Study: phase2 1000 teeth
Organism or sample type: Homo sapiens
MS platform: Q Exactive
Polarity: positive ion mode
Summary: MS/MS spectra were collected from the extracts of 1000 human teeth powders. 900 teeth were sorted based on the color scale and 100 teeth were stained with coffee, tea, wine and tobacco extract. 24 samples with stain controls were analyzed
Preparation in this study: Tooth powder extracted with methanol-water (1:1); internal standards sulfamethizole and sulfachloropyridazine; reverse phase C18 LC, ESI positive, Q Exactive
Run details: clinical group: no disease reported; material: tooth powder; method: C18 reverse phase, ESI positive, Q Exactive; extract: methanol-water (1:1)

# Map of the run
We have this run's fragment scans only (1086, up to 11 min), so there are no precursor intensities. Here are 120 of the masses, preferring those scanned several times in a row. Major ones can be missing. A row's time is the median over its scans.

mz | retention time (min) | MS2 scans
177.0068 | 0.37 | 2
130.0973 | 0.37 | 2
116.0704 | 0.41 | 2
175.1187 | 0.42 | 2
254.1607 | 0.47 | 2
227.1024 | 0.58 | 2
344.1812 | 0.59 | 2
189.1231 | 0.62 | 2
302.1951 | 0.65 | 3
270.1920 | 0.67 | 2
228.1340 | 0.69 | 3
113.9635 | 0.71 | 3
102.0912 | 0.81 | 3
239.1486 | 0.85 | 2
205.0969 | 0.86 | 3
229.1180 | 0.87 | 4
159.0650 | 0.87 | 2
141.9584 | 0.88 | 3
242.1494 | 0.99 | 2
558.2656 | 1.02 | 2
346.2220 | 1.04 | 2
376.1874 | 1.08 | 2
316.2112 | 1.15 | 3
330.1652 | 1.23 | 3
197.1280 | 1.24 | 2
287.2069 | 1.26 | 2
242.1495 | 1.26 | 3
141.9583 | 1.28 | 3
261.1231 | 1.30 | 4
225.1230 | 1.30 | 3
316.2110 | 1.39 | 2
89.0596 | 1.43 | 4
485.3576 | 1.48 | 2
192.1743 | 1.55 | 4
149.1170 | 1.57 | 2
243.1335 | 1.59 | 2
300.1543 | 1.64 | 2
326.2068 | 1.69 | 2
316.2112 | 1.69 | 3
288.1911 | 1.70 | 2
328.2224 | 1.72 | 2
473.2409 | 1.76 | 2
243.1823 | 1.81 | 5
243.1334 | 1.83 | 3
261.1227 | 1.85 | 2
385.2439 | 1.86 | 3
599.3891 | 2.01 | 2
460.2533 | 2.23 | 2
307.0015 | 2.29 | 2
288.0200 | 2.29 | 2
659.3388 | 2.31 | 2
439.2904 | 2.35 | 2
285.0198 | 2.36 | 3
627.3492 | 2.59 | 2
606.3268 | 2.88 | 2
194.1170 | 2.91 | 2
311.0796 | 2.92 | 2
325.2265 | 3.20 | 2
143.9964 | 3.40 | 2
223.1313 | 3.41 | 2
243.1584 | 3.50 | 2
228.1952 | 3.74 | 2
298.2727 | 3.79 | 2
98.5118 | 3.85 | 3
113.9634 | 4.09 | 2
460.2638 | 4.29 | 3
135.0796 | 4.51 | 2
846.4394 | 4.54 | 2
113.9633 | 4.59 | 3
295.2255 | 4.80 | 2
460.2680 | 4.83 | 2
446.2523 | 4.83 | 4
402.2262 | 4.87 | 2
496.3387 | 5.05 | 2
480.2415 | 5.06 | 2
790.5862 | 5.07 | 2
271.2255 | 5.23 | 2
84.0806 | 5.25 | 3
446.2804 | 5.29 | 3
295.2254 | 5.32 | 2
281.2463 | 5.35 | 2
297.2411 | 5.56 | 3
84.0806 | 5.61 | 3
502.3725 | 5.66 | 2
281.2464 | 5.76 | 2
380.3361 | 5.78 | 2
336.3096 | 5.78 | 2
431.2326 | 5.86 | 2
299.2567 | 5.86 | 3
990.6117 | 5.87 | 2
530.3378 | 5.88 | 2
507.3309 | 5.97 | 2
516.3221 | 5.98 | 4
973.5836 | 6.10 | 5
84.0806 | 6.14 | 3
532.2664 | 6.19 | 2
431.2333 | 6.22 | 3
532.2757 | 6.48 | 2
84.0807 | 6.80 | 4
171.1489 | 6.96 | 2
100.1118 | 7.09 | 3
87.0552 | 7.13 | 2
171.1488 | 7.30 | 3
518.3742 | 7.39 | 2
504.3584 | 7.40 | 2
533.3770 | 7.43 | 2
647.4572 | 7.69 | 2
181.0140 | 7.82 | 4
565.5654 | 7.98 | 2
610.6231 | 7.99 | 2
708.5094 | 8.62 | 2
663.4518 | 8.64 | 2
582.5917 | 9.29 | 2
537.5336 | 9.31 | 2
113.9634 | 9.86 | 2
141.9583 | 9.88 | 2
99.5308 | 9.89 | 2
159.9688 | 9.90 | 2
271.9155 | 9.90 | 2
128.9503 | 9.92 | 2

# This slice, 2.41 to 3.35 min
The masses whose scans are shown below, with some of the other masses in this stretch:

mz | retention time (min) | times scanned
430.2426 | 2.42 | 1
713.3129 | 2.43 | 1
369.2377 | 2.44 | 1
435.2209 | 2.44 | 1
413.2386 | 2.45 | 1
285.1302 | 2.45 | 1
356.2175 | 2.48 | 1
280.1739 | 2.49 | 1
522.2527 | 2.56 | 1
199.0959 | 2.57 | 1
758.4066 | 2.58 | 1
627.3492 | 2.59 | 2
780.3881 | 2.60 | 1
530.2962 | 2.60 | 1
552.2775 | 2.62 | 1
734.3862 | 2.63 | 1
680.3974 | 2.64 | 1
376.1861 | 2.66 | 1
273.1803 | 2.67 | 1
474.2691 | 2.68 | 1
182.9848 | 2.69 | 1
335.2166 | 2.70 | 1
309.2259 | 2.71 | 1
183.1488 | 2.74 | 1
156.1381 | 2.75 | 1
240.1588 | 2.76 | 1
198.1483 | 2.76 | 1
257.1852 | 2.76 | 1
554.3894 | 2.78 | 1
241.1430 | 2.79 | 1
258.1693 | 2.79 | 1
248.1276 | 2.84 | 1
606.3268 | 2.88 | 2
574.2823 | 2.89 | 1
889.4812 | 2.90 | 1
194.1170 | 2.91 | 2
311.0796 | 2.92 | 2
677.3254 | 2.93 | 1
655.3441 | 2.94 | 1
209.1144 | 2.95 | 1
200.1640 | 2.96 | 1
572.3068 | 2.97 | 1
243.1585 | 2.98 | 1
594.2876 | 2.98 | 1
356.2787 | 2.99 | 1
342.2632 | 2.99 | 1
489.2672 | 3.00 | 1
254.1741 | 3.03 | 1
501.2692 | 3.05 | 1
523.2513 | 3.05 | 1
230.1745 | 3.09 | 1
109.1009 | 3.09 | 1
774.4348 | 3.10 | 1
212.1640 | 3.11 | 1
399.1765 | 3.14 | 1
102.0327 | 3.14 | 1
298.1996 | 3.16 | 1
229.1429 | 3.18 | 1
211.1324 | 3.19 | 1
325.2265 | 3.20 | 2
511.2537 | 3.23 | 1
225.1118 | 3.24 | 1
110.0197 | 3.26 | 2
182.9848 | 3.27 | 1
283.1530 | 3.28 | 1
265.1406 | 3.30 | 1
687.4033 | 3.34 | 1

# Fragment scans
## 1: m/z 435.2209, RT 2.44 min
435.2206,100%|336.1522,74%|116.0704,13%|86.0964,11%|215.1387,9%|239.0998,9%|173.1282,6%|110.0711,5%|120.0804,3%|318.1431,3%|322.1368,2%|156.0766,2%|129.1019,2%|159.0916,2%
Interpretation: Ion C19H32N4NaO6+, likely [M+Na]+ of C19H32N4O6; structure open. (p = 0.88).
Peak formulas, by exact mass:
86.0964 C5H12N+
110.0711 C5H8N3+
116.0704 C5H10NO2+
173.1282 C8H17N2O2+
215.1387 C10H19N2O3+
239.0998 C9H16N2NaO4+
336.1522 C14H23N3NaO5+
435.2206 precursor

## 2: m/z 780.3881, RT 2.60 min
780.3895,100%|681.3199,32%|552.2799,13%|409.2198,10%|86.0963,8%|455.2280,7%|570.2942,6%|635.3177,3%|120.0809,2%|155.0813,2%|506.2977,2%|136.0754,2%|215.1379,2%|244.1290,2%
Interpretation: Ion C37H55N7NaO10+, likely [M+Na]+ of C37H55N7O10; structure open. A better scan would help confirm this. (p = 0.91).
Peak formulas, by exact mass:
86.0963 C5H12N+
120.0809 C8H10N+
136.0754 C8H10NO+
155.0813 C7H11N2O2+
215.1379 C10H19N2O3+
780.3895 precursor
Structure candidates for C37H55N7O10 [M+Na]+, most likely first:
CC(NC(=O)C(N)C(C)C)C(=O)N1CCCC1C(=O)NC(Cc1ccccc1)C(=O)N1CCCC1C(=O)NC(CCC(=O)O)C(=O)NC(C(=O)O)C(C)C (in silico) (0.19)
something else (0.81)

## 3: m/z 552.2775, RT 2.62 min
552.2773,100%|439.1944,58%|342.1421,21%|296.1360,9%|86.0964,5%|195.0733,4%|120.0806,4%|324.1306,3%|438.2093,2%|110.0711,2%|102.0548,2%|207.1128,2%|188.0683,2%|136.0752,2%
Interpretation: [M+Na]+ of C27H39N5O6; a weak lead is CC(C)CC(NC(=O)C1CCCN1C(=O)C(Cc1ccccc1)NC(=O)C1CCCN1C(=O)CN)C(=O)O or something close to it. (p = 0.52).
Peak formulas, by exact mass:
86.0964 C5H12N+
120.0806 C8H10N+
195.0733 C7H12N2NaO3+
438.2093 C21H29N5NaO4+
552.2773 precursor

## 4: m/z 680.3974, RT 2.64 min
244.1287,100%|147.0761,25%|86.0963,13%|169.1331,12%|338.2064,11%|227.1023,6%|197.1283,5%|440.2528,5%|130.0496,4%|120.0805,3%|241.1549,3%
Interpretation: Ion C32H54N7O9+, likely [M+H]+ of C32H53N7O9; structure open. A better scan would help confirm this. (p = 0.77).
Peak formulas, by exact mass:
86.0963 C5H12N+
130.0496 C5H8NO3+
147.0761 C5H11N2O3+
169.1331 C9H17N2O+
197.1283 C10H17N2O2+
440.2528 C25H34N3O4+

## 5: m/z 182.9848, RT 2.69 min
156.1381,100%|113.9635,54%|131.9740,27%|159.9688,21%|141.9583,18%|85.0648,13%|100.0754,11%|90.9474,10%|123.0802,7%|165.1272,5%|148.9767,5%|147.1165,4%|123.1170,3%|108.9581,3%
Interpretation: Likely inorganic or metal-containing ion. (p = 0.80)

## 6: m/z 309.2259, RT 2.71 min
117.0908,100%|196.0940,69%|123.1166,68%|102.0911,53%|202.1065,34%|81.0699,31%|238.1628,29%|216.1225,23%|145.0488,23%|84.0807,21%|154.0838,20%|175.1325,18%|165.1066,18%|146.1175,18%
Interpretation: By mass alone: 146.1175 C7H16NO2+, 123.1166 C9H15+, 84.0807 C5H10N+, 81.0699 C6H9+.

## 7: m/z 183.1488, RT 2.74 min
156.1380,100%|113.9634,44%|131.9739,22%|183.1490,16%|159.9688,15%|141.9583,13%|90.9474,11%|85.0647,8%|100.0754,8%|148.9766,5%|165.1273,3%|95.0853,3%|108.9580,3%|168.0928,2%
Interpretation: Ion C10H19N2O+, likely [M+H]+ of C10H18N2O; structure open.

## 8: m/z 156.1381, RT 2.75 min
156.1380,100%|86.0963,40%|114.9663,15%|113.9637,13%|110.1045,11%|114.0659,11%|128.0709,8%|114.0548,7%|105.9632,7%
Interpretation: Tentative composition C9H18NO+.

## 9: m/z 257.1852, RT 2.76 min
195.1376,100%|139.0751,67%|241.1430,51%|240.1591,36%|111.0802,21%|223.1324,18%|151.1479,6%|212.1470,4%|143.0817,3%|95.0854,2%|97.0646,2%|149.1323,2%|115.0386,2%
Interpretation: Ion C13H25N2O3+, likely [M+NH4]+ of C13H21NO3; structure open. (p = 0.83).
Peak formulas, by exact mass:
111.0802 C7H11O+
139.0751 C8H11O2+
151.1479 C11H19+
195.1376 C12H19O2+
240.1591 C13H22NO3+

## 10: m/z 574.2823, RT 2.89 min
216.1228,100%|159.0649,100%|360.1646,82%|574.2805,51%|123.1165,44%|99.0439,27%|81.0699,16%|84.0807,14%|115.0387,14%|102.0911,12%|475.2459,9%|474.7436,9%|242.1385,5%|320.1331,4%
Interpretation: Tentative composition C27H44NO12+. (p = 0.78).
Peak formulas, by exact mass:
81.0699 C6H9+
84.0807 C5H10N+
99.0439 C5H7O2+
102.0911 C5H12NO+
115.0387 C5H7O3+
123.1165 C9H15+
159.0649 C7H11O4+
216.1228 C10H18NO4+
242.1385 C12H20NO4+
360.1646 C16H26NO8+
574.2805 precursor

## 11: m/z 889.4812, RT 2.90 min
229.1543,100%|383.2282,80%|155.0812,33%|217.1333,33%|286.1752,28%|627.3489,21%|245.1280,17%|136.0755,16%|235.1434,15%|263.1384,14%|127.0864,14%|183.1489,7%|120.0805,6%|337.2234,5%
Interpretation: [M+H]+ of C46H64N8O10; a weak lead is CCC(C)C(NC(=O)C1CCCN1C(=O)CNC(=O)C1CCCN1C(=O)C(Cc1ccccc1)NC(=O)C1CCCN1C(=O)C(Cc1ccc(O)cc1)NC(=O)C(N)C(C)C)C(=O)O or something close to it. (p = 0.51).
Peak formulas, by exact mass:
120.0805 C8H10N+
127.0864 C6H11N2O+
136.0755 C8H10NO+
155.0812 C7H11N2O2+
183.1489 C10H19N2O+
217.1333 C13H17N2O+
229.1543 C11H21N2O3+
235.1434 C13H19N2O2+
245.1280 C14H17N2O2+
263.1384 C14H19N2O3+
Structure candidates for C46H64N8O10 [M+H]+, most likely first:
CCC(C)C(NC(=O)C1CCCN1C(=O)CNC(=O)C1CCCN1C(=O)C(Cc1ccccc1)NC(=O)C1CCCN1C(=O)C(Cc1ccc(O)cc1)NC(=O)C(N)C(C)C)C(=O)O (0.37)
CCC(C)C(NC(=O)C1CCCN1C(=O)CNC(=O)C1CCCN1C(=O)C(Cc1ccccc1)NC(=O)C1CCCN1C(=O)C(NC(=O)C(N)Cc1ccc(O)cc1)C(C)C)C(=O)O (in silico) (0.03)
something else (0.60)

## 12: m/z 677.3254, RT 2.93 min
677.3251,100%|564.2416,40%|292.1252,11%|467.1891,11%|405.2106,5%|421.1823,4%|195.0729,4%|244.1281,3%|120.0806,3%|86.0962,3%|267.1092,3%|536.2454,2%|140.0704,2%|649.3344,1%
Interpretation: By mass alone: 120.0806 C8H10N+, 86.0962 C5H12N+.

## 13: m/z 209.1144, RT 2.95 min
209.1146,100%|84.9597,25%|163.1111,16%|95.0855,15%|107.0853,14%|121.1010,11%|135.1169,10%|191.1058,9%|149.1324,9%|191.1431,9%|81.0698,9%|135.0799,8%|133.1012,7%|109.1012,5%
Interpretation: Tentative composition C10H18NaO3+. (p = 0.88).
Peak formulas, by exact mass:
81.0698 C6H9+
95.0855 C7H11+
107.0853 C8H11+
109.1012 C8H13+
121.1010 C9H13+
133.1012 C10H13+
135.0799 C9H11O+
135.1169 C10H15+
209.1146 precursor
Structure candidates for C10H18O3 [M+Na]+, most likely first:
10-oxocapric acid, O=CCCCCCCCCC(=O)O (0.09)
9-oxo capric acid, CC(=O)CCCCCCCC(=O)O (0.06)
something else (0.85)

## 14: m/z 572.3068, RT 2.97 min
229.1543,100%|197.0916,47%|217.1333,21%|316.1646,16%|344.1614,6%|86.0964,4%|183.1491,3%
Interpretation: Ion C29H42N5O7+, likely [M+H]+ of C29H41N5O7; structure open. (p = 0.98).
Peak formulas, by exact mass:
86.0964 C5H12N+
197.0916 C9H13N2O3+
217.1333 C13H17N2O+
229.1543 C11H21N2O3+
316.1646 C17H22N3O3+

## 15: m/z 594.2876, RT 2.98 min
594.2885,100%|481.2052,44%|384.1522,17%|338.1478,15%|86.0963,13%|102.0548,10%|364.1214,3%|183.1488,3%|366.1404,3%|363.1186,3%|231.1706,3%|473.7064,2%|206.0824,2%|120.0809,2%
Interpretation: Elutes with scan 14, and the two masses fit one molecule, C29H41N5O7, as [M+H]+ there and [M+Na]+ here. The ion is then C29H41N5NaO7+.
Peak formulas, by exact mass:
86.0963 C5H12N+
102.0548 C4H8NO2+
120.0809 C8H10N+
183.1488 C10H19N2O+
364.1214 C13H19N5NaO6+
594.2885 precursor

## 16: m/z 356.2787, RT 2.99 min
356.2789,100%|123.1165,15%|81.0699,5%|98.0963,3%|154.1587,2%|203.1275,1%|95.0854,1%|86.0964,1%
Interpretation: [M+H]+ of C20H37NO4; a weak lead is CN1C(C)(C)CC(OC(=O)CCCCCCCCC(=O)O)CC1(C)C or something close to it. (p = 0.51). Class: Fatty Acyls.
Peak formulas, by exact mass:
81.0699 C6H9+
86.0964 C5H12N+
95.0854 C7H11+
98.0963 C6H12N+
123.1165 C9H15+
154.1587 C10H20N+
203.1275 C10H19O4+
356.2789 precursor
Structure candidates for C20H37NO4 [M+H]+, most likely first:
CN1C(C)(C)CC(OC(=O)CCCCCCCCC(=O)O)CC1(C)C (0.41)
CN1CCC(OC(=O)CCCCCCCCC(=O)O)C(C)(C)C1(C)C (0.09)
CN1C(C)(C)CCC(OC(=O)CCCCCCCCC(=O)O)C1(C)C (0.04)
something else (0.46)

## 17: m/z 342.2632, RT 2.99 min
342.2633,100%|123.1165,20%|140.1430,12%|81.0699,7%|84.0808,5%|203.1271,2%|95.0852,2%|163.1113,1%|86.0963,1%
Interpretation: Composition C19H36NO4+; not identified further. (p = 1.00).
Peak formulas, by exact mass:
81.0699 C6H9+
84.0808 C5H10N+
95.0852 C7H11+
123.1165 C9H15+
140.1430 C9H18N+
203.1271 C10H19O4+
342.2633 precursor

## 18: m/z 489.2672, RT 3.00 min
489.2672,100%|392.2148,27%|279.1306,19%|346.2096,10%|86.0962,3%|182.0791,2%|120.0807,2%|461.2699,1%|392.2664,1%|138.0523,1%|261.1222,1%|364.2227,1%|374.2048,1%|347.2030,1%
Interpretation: Ion C23H38N4NaO6+, likely [M+Na]+ of C23H38N4O6; structure open. (p = 0.99).
Peak formulas, by exact mass:
86.0962 C5H12N+
120.0807 C8H10N+
182.0791 C7H13NNaO3+
489.2672 precursor

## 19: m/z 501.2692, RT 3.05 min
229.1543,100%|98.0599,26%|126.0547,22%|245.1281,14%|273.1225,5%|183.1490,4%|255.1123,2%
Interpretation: Composition C26H37N4O6+; not identified further. (p = 0.98).
Peak formulas, by exact mass:
98.0599 C5H8NO+
126.0547 C6H8NO2+
183.1490 C10H19N2O+
229.1543 C11H21N2O3+
245.1281 C14H17N2O2+
273.1225 C15H17N2O3+

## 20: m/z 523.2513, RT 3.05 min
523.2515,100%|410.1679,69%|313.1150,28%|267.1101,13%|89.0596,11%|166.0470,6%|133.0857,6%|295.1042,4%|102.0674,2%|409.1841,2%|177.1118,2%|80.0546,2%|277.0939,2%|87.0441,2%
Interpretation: Ion C26H36N4NaO6+, likely [M+Na]+ of C26H36N4O6; structure open. Another ion of the same compound would help confirm this. (p = 0.91).
Peak formulas, by exact mass:
166.0470 C6H9NNaO3+
267.1101 C14H16N2NaO2+
523.2515 precursor

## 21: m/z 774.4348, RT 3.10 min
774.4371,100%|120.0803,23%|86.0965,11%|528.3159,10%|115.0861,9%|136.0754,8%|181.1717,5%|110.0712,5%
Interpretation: By mass alone: 120.0803 C8H10N+, 115.0861 C5H11N2O+, 86.0965 C5H12N+.

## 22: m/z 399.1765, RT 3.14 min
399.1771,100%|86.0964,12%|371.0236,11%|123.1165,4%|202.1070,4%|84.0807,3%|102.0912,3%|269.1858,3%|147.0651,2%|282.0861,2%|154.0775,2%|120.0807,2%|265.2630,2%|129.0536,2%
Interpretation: By mass alone: 123.1165 C9H15+, 120.0807 C8H10N+, 86.0964 C5H12N+, 84.0807 C5H10N+.

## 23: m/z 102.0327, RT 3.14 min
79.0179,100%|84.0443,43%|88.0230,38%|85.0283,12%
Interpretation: By mass alone: 85.0283 C4H5O2+.

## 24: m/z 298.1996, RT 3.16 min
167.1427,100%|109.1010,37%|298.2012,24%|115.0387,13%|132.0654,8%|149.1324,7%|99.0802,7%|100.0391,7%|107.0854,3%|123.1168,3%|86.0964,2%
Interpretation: Tentative composition C16H28NO4+. (p = 0.85).
Peak formulas, by exact mass:
99.0802 C6H11O+
100.0391 C4H6NO2+
109.1010 C8H13+
115.0387 C5H7O3+
132.0654 C5H10NO3+
149.1324 C11H17+
167.1427 C11H19O+
298.2012 precursor

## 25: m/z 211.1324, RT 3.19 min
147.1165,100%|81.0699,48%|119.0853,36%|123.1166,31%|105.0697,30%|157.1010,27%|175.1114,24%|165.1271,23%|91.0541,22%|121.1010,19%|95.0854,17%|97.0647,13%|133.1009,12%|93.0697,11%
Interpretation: A weak lead: FA 12:2;O2, C12H20O4, [M+H-H2O]+. (p = 0.58).
Peak formulas, by exact mass:
81.0699 C6H9+
91.0541 C7H7+
93.0697 C7H9+
95.0854 C7H11+
97.0647 C6H9O+
105.0697 C8H9+
119.0853 C9H11+
121.1010 C9H13+
123.1166 C9H15+
133.1009 C10H13+
147.1165 C11H15+
157.1010 C12H13+
165.1271 C11H17O+
175.1114 C12H15O+

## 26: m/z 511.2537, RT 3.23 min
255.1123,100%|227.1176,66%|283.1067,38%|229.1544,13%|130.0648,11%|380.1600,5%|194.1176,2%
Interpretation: Ion C27H35N4O6+, likely [M+H]+ of C27H34N4O6; structure open. (p = 0.95).
Peak formulas, by exact mass:
130.0648 C9H8N+
227.1176 C14H15N2O+
229.1544 C11H21N2O3+
255.1123 C15H15N2O2+
283.1067 C16H15N2O3+
380.1600 C21H22N3O4+

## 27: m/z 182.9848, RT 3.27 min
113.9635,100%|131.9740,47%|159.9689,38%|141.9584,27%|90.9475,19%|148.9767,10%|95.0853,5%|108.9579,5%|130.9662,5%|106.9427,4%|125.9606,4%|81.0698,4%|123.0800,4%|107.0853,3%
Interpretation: Likely inorganic or metal-containing ion. (p = 0.80)

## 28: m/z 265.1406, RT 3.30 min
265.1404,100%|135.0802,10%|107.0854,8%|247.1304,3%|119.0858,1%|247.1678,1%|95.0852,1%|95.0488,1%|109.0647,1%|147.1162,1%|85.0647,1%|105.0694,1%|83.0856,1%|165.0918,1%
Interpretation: Tentative composition C13H22NaO4+. (p = 0.51).
Peak formulas, by exact mass:
83.0856 C6H11+
85.0647 C5H9O+
95.0488 C6H7O+
95.0852 C7H11+
105.0694 C8H9+
107.0854 C8H11+
109.0647 C7H9O+
119.0858 C9H11+
135.0802 C9H11O+
147.1162 C11H15+
247.1304 C13H20NaO3+
265.1404 precursor

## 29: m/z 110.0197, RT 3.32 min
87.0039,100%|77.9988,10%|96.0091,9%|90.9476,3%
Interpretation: Likely inorganic or metal-containing ion. (p = 0.92)

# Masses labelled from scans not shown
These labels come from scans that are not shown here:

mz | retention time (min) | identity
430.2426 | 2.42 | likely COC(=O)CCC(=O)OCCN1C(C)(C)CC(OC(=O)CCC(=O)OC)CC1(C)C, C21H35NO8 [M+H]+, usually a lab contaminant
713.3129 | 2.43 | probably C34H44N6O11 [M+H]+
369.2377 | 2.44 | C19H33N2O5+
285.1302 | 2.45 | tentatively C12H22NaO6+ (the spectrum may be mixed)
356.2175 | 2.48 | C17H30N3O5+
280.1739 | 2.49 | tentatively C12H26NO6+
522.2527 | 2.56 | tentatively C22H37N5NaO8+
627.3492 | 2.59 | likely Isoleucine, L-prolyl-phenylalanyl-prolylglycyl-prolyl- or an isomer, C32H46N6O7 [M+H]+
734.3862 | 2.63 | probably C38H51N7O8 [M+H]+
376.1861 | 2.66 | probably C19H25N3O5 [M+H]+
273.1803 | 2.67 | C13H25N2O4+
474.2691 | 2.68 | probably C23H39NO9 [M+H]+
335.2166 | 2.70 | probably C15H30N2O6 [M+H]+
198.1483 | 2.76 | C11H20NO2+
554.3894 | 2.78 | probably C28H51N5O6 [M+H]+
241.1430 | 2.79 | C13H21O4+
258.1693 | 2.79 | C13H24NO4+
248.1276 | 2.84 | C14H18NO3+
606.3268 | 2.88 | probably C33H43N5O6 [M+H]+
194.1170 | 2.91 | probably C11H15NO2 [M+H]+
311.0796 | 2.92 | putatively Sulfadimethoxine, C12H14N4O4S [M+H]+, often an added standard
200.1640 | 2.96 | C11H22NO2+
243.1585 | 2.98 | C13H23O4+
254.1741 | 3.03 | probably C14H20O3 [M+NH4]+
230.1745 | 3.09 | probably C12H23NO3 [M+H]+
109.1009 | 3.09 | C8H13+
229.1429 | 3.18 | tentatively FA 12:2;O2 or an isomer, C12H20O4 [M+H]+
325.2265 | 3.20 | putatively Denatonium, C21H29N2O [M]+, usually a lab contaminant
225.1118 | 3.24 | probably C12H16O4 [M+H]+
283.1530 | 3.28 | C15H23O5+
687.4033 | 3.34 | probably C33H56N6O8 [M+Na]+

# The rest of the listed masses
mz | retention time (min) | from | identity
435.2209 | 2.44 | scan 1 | probably C19H32N4O6 [M+Na]+
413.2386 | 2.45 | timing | probably [M+H]+ of the molecule that gives 435.2209 (C19H32N4O6)
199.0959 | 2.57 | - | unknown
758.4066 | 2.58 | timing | probably [M+H]+ of the molecule that gives 780.3881 (C37H55N7O10)
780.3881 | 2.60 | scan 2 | probably C37H55N7O10 [M+Na]+
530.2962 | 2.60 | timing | probably [M+H]+ of the molecule that gives 552.2775 (C27H39N5O6)
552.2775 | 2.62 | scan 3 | tentatively CC(C)CC(NC(=O)C1CCCN1C(=O)C(Cc1ccccc1)NC(=O)C1CCCN1C(=O)CN)C(=O)O or an isomer, C27H39N5O6 [M+Na]+
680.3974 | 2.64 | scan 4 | probably C32H53N7O9 [M+H]+
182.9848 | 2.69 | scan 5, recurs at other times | probably an inorganic or metal-containing ion (perhaps background, or a peak's tail)
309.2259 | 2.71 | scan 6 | unknown
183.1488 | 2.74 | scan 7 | probably C10H18N2O [M+H]+
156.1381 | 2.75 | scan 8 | tentatively C9H18NO+
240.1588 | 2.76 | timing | probably [M+H]+ of the molecule that gives 257.1852 (C13H21NO3)
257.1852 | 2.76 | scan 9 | probably C13H21NO3 [M+NH4]+
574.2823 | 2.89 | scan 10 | tentatively C27H44NO12+
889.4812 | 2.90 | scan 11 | tentatively CCC(C)C(NC(=O)C1CCCN1C(=O)CNC(=O)C1CCCN1C(=O)C(Cc1ccccc1)NC(=O)C1CCCN1C(=O)C(Cc1ccc(O)cc1)NC(=O)C(N)C(C)C)C(=O)O or an isomer, C46H64N8O10 [M+H]+
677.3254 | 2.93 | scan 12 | unknown
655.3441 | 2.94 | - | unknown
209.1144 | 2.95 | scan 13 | tentatively C10H18NaO3+
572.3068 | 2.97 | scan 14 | probably C29H41N5O7 [M+H]+
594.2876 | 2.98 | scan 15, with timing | probably [M+Na]+ of the molecule that gives 572.3068 (C29H41N5O7)
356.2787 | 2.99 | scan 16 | tentatively CN1C(C)(C)CC(OC(=O)CCCCCCCCC(=O)O)CC1(C)C or an isomer, C20H37NO4 [M+H]+, usually a lab contaminant
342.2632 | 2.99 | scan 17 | C19H36NO4+
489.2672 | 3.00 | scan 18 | probably C23H38N4O6 [M+Na]+
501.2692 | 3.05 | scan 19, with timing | probably [M+H]+ of the molecule that gives 523.2513 (C26H36N4O6)
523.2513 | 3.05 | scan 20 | probably C26H36N4O6 [M+Na]+
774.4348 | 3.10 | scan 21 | unknown
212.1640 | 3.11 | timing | probably [M+H-H2O]+ of the molecule that gives 230.1745 (C12H23NO3)
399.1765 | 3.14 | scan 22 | unknown
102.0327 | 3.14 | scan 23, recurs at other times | unknown (perhaps background, or a peak's tail)
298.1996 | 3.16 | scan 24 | tentatively C16H28NO4+
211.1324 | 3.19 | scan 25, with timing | probably [M+H-H2O]+ of the molecule that gives 229.1429 (tentatively FA 12:2;O2 or an isomer)
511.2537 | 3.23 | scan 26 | probably C27H34N4O6 [M+H]+
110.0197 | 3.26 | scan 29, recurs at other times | probably an inorganic or metal-containing ion (perhaps background, or a peak's tail)
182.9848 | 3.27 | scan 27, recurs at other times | probably an inorganic or metal-containing ion (perhaps background, or a peak's tail)
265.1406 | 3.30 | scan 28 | tentatively C13H22NaO4+

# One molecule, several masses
- At 2.44 min, 2 masses probably come from one molecule, C19H32N4O6: 435.2209 [M+Na]+ and 413.2386 [M+H]+.
- At 2.60 min, 2 masses probably come from one molecule, C37H55N7O10: 780.3881 [M+Na]+ and 758.4066 [M+H]+.
- At 2.62 min, 2 masses probably come from one molecule, tentatively CC(C)CC(NC(=O)C1CCCN1C(=O)C(Cc1ccccc1)NC(=O)C1CCCN1C(=O)CN)C(=O)O or an isomer (C27H39N5O6): 552.2775 [M+Na]+ and 530.2962 [M+H]+.
- At 2.76 min, 2 masses probably come from one molecule, C13H21NO3: 257.1852 [M+NH4]+ and 240.1588 [M+H]+.
- At 2.97 min, 2 masses probably come from one molecule, C29H41N5O7: 572.3068 [M+H]+ and 594.2876 [M+Na]+.
- At 3.05 min, 2 masses probably come from one molecule, C26H36N4O6: 523.2513 [M+Na]+ and 501.2692 [M+H]+.
- At 3.09 min, 2 masses probably come from one molecule, C12H23NO3: 230.1745 [M+H]+ and 212.1640 [M+H-H2O]+.
- At 3.18 min, 2 masses probably come from one molecule, tentatively FA 12:2;O2 or an isomer (C12H20O4): 229.1429 [M+H]+ and 211.1324 [M+H-H2O]+.